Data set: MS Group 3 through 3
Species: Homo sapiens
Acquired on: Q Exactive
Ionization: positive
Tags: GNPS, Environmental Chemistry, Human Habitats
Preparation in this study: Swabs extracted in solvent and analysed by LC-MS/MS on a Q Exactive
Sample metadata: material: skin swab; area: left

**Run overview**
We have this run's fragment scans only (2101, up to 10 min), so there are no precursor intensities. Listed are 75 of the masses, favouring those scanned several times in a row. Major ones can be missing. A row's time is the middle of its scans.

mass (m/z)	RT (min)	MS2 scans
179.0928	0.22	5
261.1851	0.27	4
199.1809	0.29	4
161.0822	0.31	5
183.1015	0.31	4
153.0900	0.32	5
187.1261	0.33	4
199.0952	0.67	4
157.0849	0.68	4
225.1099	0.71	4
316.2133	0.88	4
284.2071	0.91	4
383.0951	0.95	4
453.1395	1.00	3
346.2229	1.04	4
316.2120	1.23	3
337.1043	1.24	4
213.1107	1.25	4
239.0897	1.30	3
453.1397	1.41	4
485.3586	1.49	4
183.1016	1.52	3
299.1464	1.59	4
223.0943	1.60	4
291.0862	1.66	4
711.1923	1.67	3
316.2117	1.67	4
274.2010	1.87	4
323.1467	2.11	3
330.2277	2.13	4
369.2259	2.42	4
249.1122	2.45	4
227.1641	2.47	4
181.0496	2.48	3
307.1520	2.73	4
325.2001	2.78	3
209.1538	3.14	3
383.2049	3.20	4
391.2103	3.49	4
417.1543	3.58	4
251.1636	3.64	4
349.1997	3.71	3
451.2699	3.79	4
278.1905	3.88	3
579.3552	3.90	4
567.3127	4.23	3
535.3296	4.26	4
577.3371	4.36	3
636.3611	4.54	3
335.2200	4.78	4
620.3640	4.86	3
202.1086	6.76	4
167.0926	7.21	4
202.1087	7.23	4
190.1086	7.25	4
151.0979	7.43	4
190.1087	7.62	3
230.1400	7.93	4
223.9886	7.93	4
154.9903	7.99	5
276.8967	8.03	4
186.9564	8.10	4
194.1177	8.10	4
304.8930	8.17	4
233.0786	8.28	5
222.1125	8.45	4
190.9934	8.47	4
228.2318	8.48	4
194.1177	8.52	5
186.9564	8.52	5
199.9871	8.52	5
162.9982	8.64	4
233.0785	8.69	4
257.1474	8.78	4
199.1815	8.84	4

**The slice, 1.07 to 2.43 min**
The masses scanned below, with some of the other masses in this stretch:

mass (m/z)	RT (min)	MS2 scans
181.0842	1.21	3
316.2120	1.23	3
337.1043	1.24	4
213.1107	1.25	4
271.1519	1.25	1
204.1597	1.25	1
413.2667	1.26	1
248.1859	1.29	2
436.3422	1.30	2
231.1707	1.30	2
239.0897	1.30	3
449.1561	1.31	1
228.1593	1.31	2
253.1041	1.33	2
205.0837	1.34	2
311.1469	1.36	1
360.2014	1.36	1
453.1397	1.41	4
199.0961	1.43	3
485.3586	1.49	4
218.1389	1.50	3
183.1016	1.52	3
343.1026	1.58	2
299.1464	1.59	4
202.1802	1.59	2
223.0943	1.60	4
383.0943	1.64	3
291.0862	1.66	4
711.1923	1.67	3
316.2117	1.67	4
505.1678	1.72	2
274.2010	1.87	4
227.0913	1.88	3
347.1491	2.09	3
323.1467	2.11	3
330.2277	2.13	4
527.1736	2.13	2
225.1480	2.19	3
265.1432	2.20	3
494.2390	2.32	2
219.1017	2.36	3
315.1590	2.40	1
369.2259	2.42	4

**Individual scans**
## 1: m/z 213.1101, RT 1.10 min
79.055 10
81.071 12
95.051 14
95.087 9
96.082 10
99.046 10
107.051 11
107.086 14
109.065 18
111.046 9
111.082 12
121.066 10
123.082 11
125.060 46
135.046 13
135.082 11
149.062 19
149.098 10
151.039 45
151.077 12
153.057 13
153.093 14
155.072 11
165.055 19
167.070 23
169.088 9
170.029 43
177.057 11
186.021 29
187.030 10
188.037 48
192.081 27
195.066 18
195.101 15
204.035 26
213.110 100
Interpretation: Peaks explained: 125.060 C7H9O2+, 109.065 C7H9O+. Best ion formula, uncertain: C9H18NaO4+. Some main peaks are unassigned, so the spectrum may be mixed.

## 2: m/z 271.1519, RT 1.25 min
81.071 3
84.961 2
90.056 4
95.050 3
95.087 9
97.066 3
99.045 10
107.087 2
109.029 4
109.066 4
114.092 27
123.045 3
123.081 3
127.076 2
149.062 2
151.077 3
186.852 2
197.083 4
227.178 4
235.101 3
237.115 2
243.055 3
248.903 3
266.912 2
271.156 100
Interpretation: Small ions: 114.092 C6H12NO+.

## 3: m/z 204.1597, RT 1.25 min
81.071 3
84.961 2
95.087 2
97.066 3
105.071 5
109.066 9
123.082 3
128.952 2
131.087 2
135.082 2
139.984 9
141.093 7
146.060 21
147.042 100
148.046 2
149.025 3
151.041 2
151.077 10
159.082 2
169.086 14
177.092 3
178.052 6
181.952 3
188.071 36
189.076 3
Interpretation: Best ion formula, uncertain: C10H22NO3+. The call may need more than this one scan. Some main peaks are unassigned, so the spectrum may be mixed.

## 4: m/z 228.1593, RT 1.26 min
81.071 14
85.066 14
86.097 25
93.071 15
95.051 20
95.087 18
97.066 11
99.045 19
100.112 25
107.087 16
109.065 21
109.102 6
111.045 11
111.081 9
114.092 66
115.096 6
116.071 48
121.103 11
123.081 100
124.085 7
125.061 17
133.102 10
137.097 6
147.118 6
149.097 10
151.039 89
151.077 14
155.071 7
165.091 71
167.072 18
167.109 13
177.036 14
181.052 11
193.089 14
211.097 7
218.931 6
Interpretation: Ion C12H22NO3+, likely [M+H]+ of C12H21NO3; structure open. A better scan would help confirm this.

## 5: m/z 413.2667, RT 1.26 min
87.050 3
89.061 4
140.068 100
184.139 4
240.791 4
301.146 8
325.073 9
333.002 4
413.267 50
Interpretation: Best ion formula, uncertain: C24H38NaO4+. A better scan would help confirm this. Some main peaks are unassigned, so the spectrum may be mixed.

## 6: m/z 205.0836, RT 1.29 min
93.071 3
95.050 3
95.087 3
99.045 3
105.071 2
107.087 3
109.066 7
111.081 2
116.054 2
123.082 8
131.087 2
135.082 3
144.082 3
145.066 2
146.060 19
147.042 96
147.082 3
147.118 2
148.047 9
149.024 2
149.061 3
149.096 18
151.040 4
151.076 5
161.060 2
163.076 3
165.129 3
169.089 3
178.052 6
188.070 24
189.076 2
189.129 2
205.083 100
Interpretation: Ion C10H14NaO3+, likely [M+Na]+ of C10H14O3; structure open. Another ion of the same compound would help confirm this.

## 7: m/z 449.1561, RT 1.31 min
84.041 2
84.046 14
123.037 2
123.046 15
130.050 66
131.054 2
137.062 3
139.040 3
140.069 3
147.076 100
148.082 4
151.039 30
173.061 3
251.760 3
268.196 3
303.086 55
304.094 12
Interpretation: Ion C21H25N2O9+, likely [M+H]+ of C21H24N2O9; structure open.
Ranked candidates for C21H24N2O9 [M+H]+: NC(=O)CCC(NCc1c(O)cc(O)c2c1OC(c1ccc(O)c(O)c1)C(O)C2)C(=O)O (in silico) 15% | none of these 85%

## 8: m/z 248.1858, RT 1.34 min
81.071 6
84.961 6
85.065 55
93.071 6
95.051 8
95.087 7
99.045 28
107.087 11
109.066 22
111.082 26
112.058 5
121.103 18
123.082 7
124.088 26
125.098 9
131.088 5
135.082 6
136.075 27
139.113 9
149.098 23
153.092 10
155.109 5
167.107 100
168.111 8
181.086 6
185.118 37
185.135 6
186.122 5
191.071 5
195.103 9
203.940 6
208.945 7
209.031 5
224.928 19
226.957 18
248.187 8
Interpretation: Best ion formula, uncertain: C12H26NO4+.

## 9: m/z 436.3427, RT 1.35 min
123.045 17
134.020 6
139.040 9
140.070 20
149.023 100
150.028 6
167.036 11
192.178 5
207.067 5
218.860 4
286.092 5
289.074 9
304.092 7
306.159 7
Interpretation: Best ion formula, uncertain: C26H46NO4+. A better scan would help confirm this.

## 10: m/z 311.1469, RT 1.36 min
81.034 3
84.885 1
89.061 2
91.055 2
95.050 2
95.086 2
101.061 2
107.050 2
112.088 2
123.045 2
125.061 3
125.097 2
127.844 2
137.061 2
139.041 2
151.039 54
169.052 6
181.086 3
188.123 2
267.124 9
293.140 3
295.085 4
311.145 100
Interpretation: Best ion formula, uncertain: C14H24NaO6+. The call may need more than this one scan.

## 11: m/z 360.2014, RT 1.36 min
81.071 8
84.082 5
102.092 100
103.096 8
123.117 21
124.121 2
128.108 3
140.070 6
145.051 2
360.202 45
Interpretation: Best ion formula, uncertain: C17H30NO7+. The call may need more than this one scan.

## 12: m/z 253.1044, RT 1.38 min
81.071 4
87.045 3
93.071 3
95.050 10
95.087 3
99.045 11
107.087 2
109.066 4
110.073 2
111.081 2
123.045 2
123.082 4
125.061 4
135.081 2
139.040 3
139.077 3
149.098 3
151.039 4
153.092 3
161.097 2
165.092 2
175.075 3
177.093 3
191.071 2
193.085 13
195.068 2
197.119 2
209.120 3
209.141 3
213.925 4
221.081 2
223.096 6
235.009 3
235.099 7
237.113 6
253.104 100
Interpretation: Best ion formula, uncertain: C11H18NaO5+. A better scan would help confirm this.

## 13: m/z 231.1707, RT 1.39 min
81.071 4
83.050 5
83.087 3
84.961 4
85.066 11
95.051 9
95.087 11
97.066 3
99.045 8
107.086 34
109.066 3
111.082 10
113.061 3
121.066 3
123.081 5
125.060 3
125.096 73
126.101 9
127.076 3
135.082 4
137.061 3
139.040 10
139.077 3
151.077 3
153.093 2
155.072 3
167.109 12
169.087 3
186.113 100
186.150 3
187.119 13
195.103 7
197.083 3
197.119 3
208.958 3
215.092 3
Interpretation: Ion C11H23N2O3+, likely [M+H]+ of C11H22N2O3; structure open. A better scan would help confirm this.

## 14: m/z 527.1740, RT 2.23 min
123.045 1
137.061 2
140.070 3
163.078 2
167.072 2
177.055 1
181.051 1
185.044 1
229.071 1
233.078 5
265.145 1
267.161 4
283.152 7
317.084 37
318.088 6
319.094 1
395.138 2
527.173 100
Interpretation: Ion C22H32NaO13+, likely [M+Na]+ of C22H32O13; structure open.
Ranked candidates for C22H32O13 [M+Na]+: COc1cc(C=CCO)cc(OC)c1OC1OC(COC2OCC(O)(CO)C2O)C(O)C(O)C1O 17% | none of these 83%

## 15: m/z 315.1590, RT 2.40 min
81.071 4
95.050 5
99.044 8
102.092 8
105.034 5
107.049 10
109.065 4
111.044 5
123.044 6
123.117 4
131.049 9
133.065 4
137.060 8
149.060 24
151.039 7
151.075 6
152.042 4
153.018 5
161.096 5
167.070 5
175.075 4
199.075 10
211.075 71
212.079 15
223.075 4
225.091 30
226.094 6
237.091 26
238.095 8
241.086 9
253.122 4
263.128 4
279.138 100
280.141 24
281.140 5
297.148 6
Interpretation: The ion is C19H23O4+.

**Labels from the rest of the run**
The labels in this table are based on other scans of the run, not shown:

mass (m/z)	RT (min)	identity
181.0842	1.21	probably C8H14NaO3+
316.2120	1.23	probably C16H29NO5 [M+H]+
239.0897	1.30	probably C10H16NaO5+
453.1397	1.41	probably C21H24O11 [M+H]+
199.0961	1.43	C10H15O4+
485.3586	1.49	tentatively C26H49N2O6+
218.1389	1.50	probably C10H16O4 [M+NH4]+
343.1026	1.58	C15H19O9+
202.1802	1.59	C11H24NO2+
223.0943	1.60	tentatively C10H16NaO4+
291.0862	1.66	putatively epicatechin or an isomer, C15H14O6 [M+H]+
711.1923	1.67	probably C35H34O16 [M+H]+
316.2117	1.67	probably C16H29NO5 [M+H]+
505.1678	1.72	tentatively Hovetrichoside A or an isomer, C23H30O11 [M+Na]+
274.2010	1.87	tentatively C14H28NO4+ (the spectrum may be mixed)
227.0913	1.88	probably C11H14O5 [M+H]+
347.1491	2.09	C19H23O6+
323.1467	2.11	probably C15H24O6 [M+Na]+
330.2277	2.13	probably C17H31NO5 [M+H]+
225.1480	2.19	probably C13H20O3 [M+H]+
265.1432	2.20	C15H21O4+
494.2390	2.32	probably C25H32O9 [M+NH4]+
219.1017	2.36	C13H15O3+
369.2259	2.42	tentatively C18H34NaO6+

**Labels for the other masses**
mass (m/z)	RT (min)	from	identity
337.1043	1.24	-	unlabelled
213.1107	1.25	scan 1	tentatively C9H18NaO4+ (the spectrum may be mixed)
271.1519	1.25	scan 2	unlabelled
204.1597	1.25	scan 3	tentatively C10H22NO3+ (the spectrum may be mixed)
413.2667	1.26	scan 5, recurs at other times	tentatively C24H38NaO4+ (the spectrum may be mixed) (perhaps background, or a peak's tail)
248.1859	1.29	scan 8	tentatively C12H26NO4+
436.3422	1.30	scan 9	tentatively C26H46NO4+
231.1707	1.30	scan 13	probably C11H22N2O3 [M+H]+
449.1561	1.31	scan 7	probably C21H24N2O9 [M+H]+
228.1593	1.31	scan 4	probably C12H21NO3 [M+H]+
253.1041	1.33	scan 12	tentatively C11H18NaO5+
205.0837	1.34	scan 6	probably C10H14O3 [M+Na]+
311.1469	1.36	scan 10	tentatively C14H24NaO6+
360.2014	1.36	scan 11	tentatively C17H30NO7+
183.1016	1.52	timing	probably [M+H-H2O]+ of the molecule that gives 218.1389 (C10H16O4)
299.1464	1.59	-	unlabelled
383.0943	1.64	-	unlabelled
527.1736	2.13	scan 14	probably C22H32O13 [M+Na]+
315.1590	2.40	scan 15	C19H23O4+

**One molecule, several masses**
- At 1.50 min, 2 masses probably come from one molecule, C10H16O4: 218.1389 [M+NH4]+ and 183.1016 [M+H-H2O]+.